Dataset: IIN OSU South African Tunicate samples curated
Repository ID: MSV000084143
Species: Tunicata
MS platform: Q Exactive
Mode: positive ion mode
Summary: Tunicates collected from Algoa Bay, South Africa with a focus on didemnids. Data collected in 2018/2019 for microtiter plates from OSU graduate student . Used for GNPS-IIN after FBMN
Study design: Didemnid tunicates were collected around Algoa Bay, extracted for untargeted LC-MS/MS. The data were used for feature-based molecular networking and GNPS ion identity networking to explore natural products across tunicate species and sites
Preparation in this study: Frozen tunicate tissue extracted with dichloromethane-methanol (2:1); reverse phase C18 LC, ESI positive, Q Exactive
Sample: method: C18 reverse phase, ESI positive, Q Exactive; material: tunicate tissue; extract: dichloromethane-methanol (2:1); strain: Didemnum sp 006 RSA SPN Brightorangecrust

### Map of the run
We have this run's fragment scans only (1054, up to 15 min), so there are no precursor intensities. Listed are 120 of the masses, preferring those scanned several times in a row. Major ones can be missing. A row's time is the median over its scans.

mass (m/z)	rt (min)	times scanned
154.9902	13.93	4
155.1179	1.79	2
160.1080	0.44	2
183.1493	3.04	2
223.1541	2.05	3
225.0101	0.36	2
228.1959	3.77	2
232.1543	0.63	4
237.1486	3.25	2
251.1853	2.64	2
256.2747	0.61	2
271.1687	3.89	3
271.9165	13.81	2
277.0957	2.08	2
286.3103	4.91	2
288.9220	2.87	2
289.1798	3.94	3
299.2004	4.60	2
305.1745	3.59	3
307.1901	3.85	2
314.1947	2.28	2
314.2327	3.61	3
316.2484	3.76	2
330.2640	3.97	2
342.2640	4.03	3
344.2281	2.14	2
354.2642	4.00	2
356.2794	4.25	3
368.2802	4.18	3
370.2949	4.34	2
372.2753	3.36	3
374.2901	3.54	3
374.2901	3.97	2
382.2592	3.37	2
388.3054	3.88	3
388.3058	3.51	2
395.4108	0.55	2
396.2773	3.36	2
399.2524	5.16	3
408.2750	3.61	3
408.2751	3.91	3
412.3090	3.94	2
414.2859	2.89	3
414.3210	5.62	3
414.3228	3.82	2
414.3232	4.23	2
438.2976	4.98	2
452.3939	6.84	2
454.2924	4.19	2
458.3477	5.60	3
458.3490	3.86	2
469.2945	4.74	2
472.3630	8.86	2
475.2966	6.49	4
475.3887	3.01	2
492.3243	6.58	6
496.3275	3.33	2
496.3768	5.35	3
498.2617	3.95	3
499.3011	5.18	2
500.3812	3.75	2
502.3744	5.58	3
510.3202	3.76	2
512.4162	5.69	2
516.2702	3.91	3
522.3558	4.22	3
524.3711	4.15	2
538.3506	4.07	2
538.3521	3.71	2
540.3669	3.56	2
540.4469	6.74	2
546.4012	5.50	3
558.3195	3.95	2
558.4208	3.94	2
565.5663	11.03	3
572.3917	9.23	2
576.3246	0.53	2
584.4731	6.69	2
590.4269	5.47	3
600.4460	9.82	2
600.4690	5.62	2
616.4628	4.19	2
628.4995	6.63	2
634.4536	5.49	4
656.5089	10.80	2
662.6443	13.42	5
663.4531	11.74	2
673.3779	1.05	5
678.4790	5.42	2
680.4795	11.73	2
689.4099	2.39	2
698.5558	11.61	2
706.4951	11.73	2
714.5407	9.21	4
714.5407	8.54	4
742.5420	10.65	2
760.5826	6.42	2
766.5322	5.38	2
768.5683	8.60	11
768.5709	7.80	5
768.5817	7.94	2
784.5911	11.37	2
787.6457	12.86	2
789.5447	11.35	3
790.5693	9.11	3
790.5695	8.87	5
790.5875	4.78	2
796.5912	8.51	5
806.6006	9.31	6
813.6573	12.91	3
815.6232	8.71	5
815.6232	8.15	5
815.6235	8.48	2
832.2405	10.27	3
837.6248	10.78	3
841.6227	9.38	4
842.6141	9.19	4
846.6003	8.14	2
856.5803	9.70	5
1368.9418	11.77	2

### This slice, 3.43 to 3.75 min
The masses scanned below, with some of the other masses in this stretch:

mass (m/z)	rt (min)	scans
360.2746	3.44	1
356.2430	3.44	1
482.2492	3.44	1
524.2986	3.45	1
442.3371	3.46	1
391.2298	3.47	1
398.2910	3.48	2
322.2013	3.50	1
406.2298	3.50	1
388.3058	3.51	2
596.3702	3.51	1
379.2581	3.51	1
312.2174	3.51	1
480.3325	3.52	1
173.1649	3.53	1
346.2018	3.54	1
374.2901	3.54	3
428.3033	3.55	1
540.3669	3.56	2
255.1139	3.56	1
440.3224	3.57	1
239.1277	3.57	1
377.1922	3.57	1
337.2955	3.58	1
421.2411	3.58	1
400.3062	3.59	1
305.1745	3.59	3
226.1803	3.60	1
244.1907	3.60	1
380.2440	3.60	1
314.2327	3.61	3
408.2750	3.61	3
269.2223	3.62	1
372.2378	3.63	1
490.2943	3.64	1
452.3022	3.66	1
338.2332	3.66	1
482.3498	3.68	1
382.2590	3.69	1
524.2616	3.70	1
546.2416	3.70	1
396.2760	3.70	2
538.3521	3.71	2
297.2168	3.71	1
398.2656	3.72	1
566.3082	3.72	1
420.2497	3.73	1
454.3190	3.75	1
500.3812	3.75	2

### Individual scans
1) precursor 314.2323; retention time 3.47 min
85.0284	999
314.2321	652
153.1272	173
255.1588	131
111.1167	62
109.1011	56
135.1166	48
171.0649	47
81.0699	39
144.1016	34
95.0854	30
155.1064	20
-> Fragments are those of a acylcarnitine. Mass fits CAR 10:1, C17H31NO4, as [M+H]+.
Assigned peaks: 314.2321 precursor; 255.1588 C14H23O4+; 171.0649 C8H11O4+; 153.1272 C10H17O+; 135.1166 C10H15+; 111.1167 C8H15+; 109.1011 C8H13+; 85.0284 C4H5O2+

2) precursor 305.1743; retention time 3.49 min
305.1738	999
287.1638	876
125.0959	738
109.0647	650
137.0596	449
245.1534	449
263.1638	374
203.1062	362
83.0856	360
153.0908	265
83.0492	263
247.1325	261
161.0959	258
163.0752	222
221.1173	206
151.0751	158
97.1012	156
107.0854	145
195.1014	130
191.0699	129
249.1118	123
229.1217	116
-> Ion formula C18H25O4+; adduct and structure open. (p = 1.00).
Assigned peaks: 305.1738 precursor; 287.1638 C18H23O3+; 263.1638 C16H23O3+; 249.1118 C14H17O4+; 247.1325 C15H19O3+; 245.1534 C16H21O2+; 229.1217 C15H17O2+; 221.1173 C13H17O3+; 203.1062 C13H15O2+; 195.1014 C11H15O3+; 191.0699 C11H11O3+; 163.0752 C10H11O2+; 161.0959 C11H13O+; 153.0908 C9H13O2+; 151.0751 C9H11O2+; 137.0596 C8H9O2+; 125.0959 C8H13O+; 109.0647 C7H9O+; 107.0854 C8H11+; 97.1012 C7H13+; 83.0856 C6H11+; 83.0492 C5H7O+

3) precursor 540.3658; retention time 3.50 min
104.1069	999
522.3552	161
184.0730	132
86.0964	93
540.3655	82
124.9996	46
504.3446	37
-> A weak lead: LPC 18:0;O, C26H54NO8P, [M+H]+. (p = 0.81).
Assigned peaks: 540.3655 precursor; 522.3552 C26H53NO7P+; 184.0730 C5H15NO4P+; 124.9996 C2H6O4P+; 104.1069 C5H14NO+; 86.0964 C5H12N+

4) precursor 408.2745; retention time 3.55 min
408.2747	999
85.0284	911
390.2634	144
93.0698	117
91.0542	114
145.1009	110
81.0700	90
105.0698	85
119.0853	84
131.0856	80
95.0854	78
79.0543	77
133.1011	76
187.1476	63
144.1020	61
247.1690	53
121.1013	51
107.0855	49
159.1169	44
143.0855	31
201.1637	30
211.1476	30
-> Lipid: CAR 16:4;O (C23H37NO5, [M+H]+). Only the carbons, unsaturation and extra oxygens of the chain are known.
Assigned peaks: 408.2747 precursor; 390.2634 C23H36NO4+; 247.1690 C16H23O2+; 187.1476 C14H19+; 159.1169 C12H15+; 145.1009 C11H13+; 144.1020 C7H14NO2+; 133.1011 C10H13+; 131.0856 C10H11+; 121.1013 C9H13+; 119.0853 C9H11+; 107.0855 C8H11+; 105.0698 C8H9+; 95.0854 C7H11+; 93.0698 C7H9+; 91.0542 C7H7+; 85.0284 C4H5O2+; 81.0700 C6H9+; 79.0543 C6H7+

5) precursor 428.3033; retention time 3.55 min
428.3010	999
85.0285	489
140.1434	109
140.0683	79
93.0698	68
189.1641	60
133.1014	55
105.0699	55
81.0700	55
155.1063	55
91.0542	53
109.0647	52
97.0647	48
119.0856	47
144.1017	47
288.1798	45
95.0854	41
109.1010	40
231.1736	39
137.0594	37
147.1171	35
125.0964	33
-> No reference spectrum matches. Formula: undetermined. Low-mass fragments fit 147.1171 C11H15+, 140.1434 C9H18N+, 133.1014 C10H13+, 125.0964 C8H13O+, 119.0856 C9H11+, 109.1010 C8H13+, 105.0699 C8H9+, 95.0854 C7H11+, 93.0698 C7H9+, 91.0542 C7H7+, 85.0285 C4H5O2+, 81.0700 C6H9+.

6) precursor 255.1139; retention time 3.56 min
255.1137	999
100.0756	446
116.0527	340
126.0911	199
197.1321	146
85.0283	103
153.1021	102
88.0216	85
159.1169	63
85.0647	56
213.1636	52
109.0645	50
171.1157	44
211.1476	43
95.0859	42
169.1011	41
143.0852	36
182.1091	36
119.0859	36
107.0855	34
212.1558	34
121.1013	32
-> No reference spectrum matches. Formula: undetermined. Low-mass fragments fit 169.1011 C13H13+, 159.1169 C12H15+, 143.0852 C11H11+, 121.1013 C9H13+, 119.0859 C9H11+, 107.0855 C8H11+, 95.0859 C7H11+, 85.0647 C5H9O+, 85.0283 C4H5O2+.

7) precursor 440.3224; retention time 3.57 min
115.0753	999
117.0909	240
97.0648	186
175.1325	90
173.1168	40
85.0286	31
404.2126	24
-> Likely formula C21H42O8 ([M+NH4]+, ion C21H46NO8+). (p = 0.98).
Assigned peaks: 175.1325 C9H19O3+; 173.1168 C9H17O3+; 117.0909 C6H13O2+; 115.0753 C6H11O2+; 97.0648 C6H9O+
Possible structures for C21H42O8 [M+NH4]+ (probability): CC(O)COC(C)COC(C)COC(C)COC(C)COC(C)COCC1CO1 (in silico) (0.13); not listed (0.87)

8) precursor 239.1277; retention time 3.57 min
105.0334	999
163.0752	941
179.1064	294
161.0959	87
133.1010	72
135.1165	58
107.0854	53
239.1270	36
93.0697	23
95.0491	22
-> Likely formula C13H18O4 ([M+H]+, ion C13H19O4+). (p = 0.95).
Assigned peaks: 239.1270 precursor; 179.1064 C11H15O2+; 163.0752 C10H11O2+; 161.0959 C11H13O+; 135.1165 C10H15+; 133.1010 C10H13+; 107.0854 C8H11+; 105.0334 C7H5O+

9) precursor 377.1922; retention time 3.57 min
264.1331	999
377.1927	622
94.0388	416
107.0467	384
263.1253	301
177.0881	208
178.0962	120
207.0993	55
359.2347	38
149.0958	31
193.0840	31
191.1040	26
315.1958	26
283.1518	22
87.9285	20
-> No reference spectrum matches. Tentative formulas, best first: C19H30NaO6+ 0.10.

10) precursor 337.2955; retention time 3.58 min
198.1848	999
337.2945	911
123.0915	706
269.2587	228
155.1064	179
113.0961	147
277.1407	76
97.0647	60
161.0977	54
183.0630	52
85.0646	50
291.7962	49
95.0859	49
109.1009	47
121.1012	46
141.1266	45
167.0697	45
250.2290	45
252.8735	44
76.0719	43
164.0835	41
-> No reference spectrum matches. Tentative formulas, best first: C19H37N4O+ 0.09. Low-mass fragments fit 123.0915 C7H11N2+, 113.0961 C7H13O+.

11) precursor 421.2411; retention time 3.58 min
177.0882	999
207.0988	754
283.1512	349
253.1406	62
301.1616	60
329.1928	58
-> [M+H]+ of C16H32N6O7, probably COCOCN(COC)c1nc(N(COC)COC)nc(N(COC)COC)n1. (p = 0.76).
Assigned peaks: 329.1928 C13H25N6O4+; 301.1616 C11H21N6O4+; 283.1512 C10H23N2O7+; 253.1406 C9H21N2O6+; 207.0988 C8H11N6O+; 177.0882 C7H9N6+
Possible structures for C16H32N6O7 [M+H]+ (probability): COCOCN(COC)c1nc(N(COC)COC)nc(N(COC)COC)n1 (0.76); not listed (0.24)

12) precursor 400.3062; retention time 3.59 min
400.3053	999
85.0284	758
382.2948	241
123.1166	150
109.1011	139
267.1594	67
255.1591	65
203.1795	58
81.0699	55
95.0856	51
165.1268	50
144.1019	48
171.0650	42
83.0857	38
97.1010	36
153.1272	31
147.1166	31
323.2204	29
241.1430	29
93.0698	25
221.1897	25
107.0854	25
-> CAR 15:1;O, C22H41NO5, [M+H]+; acylcarnitine by its class-specific fragments.
Assigned peaks: 400.3053 precursor; 382.2948 C22H40NO4+; 255.1591 C14H23O4+; 203.1795 C15H23+; 171.0650 C8H11O4+; 165.1268 C11H17O+; 153.1272 C10H17O+; 147.1166 C11H15+; 144.1019 C7H14NO2+; 123.1166 C9H15+; 109.1011 C8H13+; 97.1010 C7H13+; 95.0856 C7H11+; 85.0284 C4H5O2+; 83.0857 C6H11+; 81.0699 C6H9+

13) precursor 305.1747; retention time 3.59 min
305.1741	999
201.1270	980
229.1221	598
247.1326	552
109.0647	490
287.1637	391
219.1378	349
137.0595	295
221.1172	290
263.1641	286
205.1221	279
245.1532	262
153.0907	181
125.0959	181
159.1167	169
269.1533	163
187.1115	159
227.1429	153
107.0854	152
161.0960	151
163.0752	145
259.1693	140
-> Ion formula C18H25O4+; adduct and structure open. (p = 1.00).
Assigned peaks: 305.1741 precursor; 287.1637 C18H23O3+; 269.1533 C18H21O2+; 263.1641 C16H23O3+; 259.1693 C17H23O2+; 247.1326 C15H19O3+; 245.1532 C16H21O2+; 229.1221 C15H17O2+; 227.1429 C16H19O+; 221.1172 C13H17O3+; 219.1378 C14H19O2+; 205.1221 C13H17O2+; 201.1270 C14H17O+; 187.1115 C13H15O+; 163.0752 C10H11O2+; 161.0960 C11H13O+; 159.1167 C12H15+; 153.0907 C9H13O2+; 137.0595 C8H9O2+; 125.0959 C8H13O+; 109.0647 C7H9O+; 107.0854 C8H11+

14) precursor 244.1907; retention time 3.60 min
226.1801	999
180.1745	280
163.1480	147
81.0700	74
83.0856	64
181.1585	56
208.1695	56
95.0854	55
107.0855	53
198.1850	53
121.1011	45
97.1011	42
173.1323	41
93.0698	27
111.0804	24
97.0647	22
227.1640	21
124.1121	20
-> Likely formula C13H25NO3 ([M+H]+, ion C13H26NO3+). (p = 0.99). Class: Fatty Acyls.
Assigned peaks: 226.1801 C13H24NO2+; 208.1695 C13H22NO+; 198.1850 C12H24NO+; 181.1585 C12H21O+; 180.1745 C12H22N+; 173.1323 C13H17+; 163.1480 C12H19+; 121.1011 C9H13+; 107.0855 C8H11+; 97.1011 C7H13+; 95.0854 C7H11+; 83.0856 C6H11+; 81.0700 C6H9+
Possible structures for C13H25NO3 [M+H]+ (probability): 13-amino-13-oxotridecanoic acid, NC(=O)CCCCCCCCCCCC(=O)O (in silico) (0.21); not listed (0.79)

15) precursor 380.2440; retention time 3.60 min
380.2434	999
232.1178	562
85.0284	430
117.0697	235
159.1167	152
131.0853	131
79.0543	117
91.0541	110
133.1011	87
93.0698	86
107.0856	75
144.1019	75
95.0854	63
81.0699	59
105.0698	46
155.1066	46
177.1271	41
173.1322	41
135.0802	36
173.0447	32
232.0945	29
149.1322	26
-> acylcarnitine; CAR 14:4;O; C21H33NO5; [M+H]+.
Assigned peaks: 380.2434 precursor; 232.1178 C10H18NO5+; 177.1271 C12H17O+; 173.1322 C13H17+; 173.0447 C7H9O5+; 159.1167 C12H15+; 155.1066 C9H15O2+; 149.1322 C11H17+; 144.1019 C7H14NO2+; 135.0802 C9H11O+; 133.1011 C10H13+; 131.0853 C10H11+; 117.0697 C9H9+; 107.0856 C8H11+; 105.0698 C8H9+; 95.0854 C7H11+; 93.0698 C7H9+; 91.0541 C7H7+; 85.0284 C4H5O2+; 81.0699 C6H9+; 79.0543 C6H7+

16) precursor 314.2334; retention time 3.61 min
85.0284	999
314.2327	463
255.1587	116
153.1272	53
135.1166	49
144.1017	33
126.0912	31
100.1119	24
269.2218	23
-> Fragments are those of a acylcarnitine. Mass fits CAR 10:1, C17H31NO4, as [M+H]+.
Assigned peaks: 314.2327 precursor; 255.1587 C14H23O4+; 153.1272 C10H17O+; 135.1166 C10H15+; 85.0284 C4H5O2+

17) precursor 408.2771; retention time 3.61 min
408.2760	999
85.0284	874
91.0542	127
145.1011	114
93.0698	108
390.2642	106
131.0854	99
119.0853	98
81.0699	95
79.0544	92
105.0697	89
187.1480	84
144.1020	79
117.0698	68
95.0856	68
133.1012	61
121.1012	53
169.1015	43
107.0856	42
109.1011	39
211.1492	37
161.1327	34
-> A weak lead: CAR 16:4;O, C23H37NO5, [M+H]+. (p = 0.71).
Assigned peaks: 408.2760 precursor; 390.2642 C23H36NO4+; 187.1480 C14H19+; 169.1015 C13H13+; 145.1011 C11H13+; 144.1020 C7H14NO2+; 133.1012 C10H13+; 131.0854 C10H11+; 121.1012 C9H13+; 119.0853 C9H11+; 117.0698 C9H9+; 109.1011 C8H13+; 107.0856 C8H11+; 105.0697 C8H9+; 95.0856 C7H11+; 93.0698 C7H9+; 91.0542 C7H7+; 85.0284 C4H5O2+; 81.0699 C6H9+; 79.0544 C6H7+

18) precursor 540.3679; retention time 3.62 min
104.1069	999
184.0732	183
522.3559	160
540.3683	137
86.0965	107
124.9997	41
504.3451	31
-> A weak lead: LPC 18:0;O, C26H54NO8P, [M+H]+. (p = 0.81).
Assigned peaks: 540.3683 precursor; 522.3559 C26H53NO7P+; 184.0732 C5H15NO4P+; 124.9997 C2H6O4P+; 104.1069 C5H14NO+; 86.0965 C5H12N+

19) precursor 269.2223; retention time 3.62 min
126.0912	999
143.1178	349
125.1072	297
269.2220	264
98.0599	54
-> Likely formula C15H28N2O2 ([M+H]+, ion C15H29N2O2+). (p = 0.90).
Assigned peaks: 269.2220 precursor; 143.1178 C7H15N2O+; 126.0912 C7H12NO+; 125.1072 C7H13N2+; 98.0599 C5H8NO+
Possible structures (probability): N-[3-(2-oxopyrrolidin-1-yl)propyl]octanamide, CCCCCCCC(=O)NCCCN1CCCC1=O as [M+H]+ (0.35); CCCCCCCC(=O)NC(CCCCCN)C(=O)O as [M+H-H2O]+ (in silico) (0.04); not listed (0.61)

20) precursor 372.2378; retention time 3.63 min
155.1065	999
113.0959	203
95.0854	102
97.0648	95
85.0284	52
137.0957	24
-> Tentative composition C19H34NO6+. (p = 0.57).
Assigned peaks: 155.1065 C9H15O2+; 113.0959 C7H13O+; 97.0648 C6H9O+; 95.0854 C7H11+; 85.0284 C4H5O2+

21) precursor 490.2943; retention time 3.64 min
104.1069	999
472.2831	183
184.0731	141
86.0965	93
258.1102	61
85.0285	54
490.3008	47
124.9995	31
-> Likely formula C24H44NO7P ([M+H]+, ion C24H45NO7P+). (p = 0.95).
Assigned peaks: 472.2831 C24H43NO6P+; 258.1102 C8H21NO6P+; 184.0731 C5H15NO4P+; 104.1069 C5H14NO+; 86.0965 C5H12N+; 85.0285 C4H5O2+

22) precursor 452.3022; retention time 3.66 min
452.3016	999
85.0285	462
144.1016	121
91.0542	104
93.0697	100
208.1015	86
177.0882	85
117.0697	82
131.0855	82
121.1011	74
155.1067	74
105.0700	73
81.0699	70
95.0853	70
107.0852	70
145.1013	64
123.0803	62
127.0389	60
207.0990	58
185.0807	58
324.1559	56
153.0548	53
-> [M+H]+ of CAR 18:4;O2, C25H41NO6 (rule-based lipid annotation).
Assigned peaks: 452.3016 precursor; 324.1559 C17H24O6+•; 185.0807 C9H13O4+; 155.1067 C9H15O2+; 153.0548 C8H9O3+; 145.1013 C11H13+; 144.1016 C7H14NO2+; 131.0855 C10H11+; 127.0389 C6H7O3+; 123.0803 C8H11O+; 121.1011 C9H13+; 117.0697 C9H9+; 107.0852 C8H11+; 105.0700 C8H9+; 95.0853 C7H11+; 93.0697 C7H9+; 91.0542 C7H7+; 85.0285 C4H5O2+; 81.0699 C6H9+

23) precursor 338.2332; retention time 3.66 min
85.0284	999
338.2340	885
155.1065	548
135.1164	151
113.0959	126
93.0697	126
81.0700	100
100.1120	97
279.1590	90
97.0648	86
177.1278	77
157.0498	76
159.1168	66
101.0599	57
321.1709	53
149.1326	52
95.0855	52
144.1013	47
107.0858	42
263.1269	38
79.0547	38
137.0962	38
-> Lipid: CAR 12:3 (C19H31NO4, [M+H]+).
Assigned peaks: 338.2340 precursor; 279.1590 C16H23O4+; 177.1278 C12H17O+; 159.1168 C12H15+; 157.0498 C7H9O4+; 155.1065 C9H15O2+; 149.1326 C11H17+; 144.1013 C7H14NO2+; 135.1164 C10H15+; 113.0959 C7H13O+; 107.0858 C8H11+; 101.0599 C5H9O2+; 100.1120 C6H14N+; 97.0648 C6H9O+; 95.0855 C7H11+; 93.0697 C7H9+; 85.0284 C4H5O2+; 81.0700 C6H9+

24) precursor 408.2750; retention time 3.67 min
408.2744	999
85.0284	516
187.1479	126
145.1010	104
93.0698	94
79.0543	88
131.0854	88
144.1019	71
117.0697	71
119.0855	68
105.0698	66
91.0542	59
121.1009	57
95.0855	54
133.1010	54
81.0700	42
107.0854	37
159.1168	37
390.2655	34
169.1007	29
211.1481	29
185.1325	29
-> Lipid: CAR 16:4;O (C23H37NO5, [M+H]+).
Assigned peaks: 408.2744 precursor; 390.2655 C23H36NO4+; 211.1481 C16H19+; 187.1479 C14H19+; 185.1325 C14H17+; 169.1007 C13H13+; 159.1168 C12H15+; 145.1010 C11H13+; 144.1019 C7H14NO2+; 133.1010 C10H13+; 131.0854 C10H11+; 121.1009 C9H13+; 119.0855 C9H11+; 117.0697 C9H9+; 107.0854 C8H11+; 105.0698 C8H9+; 95.0855 C7H11+; 93.0698 C7H9+; 91.0542 C7H7+; 85.0284 C4H5O2+; 81.0700 C6H9+; 79.0543 C6H7+

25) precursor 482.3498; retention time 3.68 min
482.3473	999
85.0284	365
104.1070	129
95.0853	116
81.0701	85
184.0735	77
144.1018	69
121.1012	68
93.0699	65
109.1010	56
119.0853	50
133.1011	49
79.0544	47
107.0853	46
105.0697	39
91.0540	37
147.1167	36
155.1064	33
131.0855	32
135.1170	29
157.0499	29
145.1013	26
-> Level 3: CAR 20:3;O2 | C27H47NO6 | [M+H]+.
Assigned peaks: 482.3473 precursor; 157.0499 C7H9O4+; 155.1064 C9H15O2+; 147.1167 C11H15+; 145.1013 C11H13+; 144.1018 C7H14NO2+; 135.1170 C10H15+; 133.1011 C10H13+; 131.0855 C10H11+; 121.1012 C9H13+; 119.0853 C9H11+; 109.1010 C8H13+; 107.0853 C8H11+; 105.0697 C8H9+; 104.1070 C5H14NO+; 95.0853 C7H11+; 93.0699 C7H9+; 91.0540 C7H7+; 85.0284 C4H5O2+; 81.0701 C6H9+; 79.0544 C6H7+

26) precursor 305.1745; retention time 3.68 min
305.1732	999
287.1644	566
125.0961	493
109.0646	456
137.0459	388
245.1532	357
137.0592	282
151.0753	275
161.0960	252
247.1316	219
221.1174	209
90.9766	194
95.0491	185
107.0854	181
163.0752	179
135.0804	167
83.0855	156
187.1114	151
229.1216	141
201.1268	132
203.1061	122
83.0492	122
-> Ion formula C18H25O4+; adduct and structure open. (p = 1.00).
Assigned peaks: 305.1732 precursor; 287.1644 C18H23O3+; 247.1316 C15H19O3+; 245.1532 C16H21O2+; 229.1216 C15H17O2+; 221.1174 C13H17O3+; 203.1061 C13H15O2+; 201.1268 C14H17O+; 187.1114 C13H15O+; 163.0752 C10H11O2+; 161.0960 C11H13O+; 151.0753 C9H11O2+; 137.0592 C8H9O2+; 135.0804 C9H11O+; 125.0961 C8H13O+; 109.0646 C7H9O+; 107.0854 C8H11+; 95.0491 C6H7O+; 83.0855 C6H11+; 83.0492 C5H7O+

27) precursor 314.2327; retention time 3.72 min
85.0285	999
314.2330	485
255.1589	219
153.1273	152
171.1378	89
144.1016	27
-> Level 3: CAR 10:1 | C17H31NO4 | [M+H]+. The chain is known only by its carbons and double bonds.
Assigned peaks: 314.2330 precursor; 255.1589 C14H23O4+; 171.1378 C10H19O2+; 153.1273 C10H17O+; 85.0285 C4H5O2+

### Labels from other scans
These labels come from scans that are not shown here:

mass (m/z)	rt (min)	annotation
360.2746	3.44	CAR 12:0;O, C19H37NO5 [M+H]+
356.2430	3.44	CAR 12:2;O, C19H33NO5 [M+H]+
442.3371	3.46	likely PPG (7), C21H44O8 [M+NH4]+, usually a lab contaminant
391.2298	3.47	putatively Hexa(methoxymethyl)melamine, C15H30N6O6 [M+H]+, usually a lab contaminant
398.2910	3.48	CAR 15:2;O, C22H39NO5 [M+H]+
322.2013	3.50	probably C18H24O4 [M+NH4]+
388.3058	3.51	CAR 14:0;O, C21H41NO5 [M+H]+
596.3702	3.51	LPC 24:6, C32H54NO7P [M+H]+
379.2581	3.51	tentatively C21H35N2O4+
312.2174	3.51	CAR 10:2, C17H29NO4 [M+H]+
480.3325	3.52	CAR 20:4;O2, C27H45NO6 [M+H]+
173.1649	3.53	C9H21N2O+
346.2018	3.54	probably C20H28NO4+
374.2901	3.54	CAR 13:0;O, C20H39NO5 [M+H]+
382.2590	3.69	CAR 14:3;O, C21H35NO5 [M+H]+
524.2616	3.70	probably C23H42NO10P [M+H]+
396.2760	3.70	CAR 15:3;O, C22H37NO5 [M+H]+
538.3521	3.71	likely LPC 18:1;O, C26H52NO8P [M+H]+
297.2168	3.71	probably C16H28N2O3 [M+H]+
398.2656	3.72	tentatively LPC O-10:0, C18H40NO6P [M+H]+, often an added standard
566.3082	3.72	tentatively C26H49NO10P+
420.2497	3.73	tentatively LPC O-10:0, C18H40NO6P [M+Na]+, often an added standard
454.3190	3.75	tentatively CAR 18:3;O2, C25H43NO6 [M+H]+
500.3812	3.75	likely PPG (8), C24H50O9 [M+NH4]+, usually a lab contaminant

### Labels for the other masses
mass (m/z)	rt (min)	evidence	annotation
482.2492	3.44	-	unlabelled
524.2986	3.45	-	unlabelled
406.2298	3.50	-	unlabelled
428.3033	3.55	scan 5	unlabelled
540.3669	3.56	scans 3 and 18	tentatively LPC 18:0;O, C26H54NO8P [M+H]+
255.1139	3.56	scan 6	unlabelled
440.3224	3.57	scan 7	probably C21H42O8 [M+NH4]+
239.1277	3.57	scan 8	probably C13H18O4 [M+H]+
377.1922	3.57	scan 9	unlabelled
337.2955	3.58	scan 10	unlabelled
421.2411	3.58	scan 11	likely COCOCN(COC)c1nc(N(COC)COC)nc(N(COC)COC)n1, C16H32N6O7 [M+H]+, usually a lab contaminant
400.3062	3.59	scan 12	CAR 15:1;O, C22H41NO5 [M+H]+
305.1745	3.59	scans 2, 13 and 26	C18H25O4+
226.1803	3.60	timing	probably [M+H-H2O]+ of the molecule that gives 244.1907 (C13H25NO3)
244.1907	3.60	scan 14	probably C13H25NO3 [M+H]+
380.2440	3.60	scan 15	CAR 14:4;O, C21H33NO5 [M+H]+
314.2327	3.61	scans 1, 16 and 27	CAR 10:1, C17H31NO4 [M+H]+
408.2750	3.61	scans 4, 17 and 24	CAR 16:4;O, C23H37NO5 [M+H]+
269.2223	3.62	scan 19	probably C15H28N2O2 [M+H]+
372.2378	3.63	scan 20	tentatively C19H34NO6+
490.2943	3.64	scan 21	probably C24H44NO7P [M+H]+
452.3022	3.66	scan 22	CAR 18:4;O2, C25H41NO6 [M+H]+
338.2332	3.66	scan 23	CAR 12:3, C19H31NO4 [M+H]+
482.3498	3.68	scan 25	CAR 20:3;O2, C27H47NO6 [M+H]+
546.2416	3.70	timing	probably [M+Na]+ of the molecule that gives 524.2616 (C23H42NO10P)

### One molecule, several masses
- At 3.60 min, 2 masses probably come from one molecule, C13H25NO3: 244.1907 [M+H]+ and 226.1803 [M+H-H2O]+.
- At 3.70 min, 2 masses probably come from one molecule, C23H42NO10P: 524.2616 [M+H]+ and 546.2416 [M+Na]+.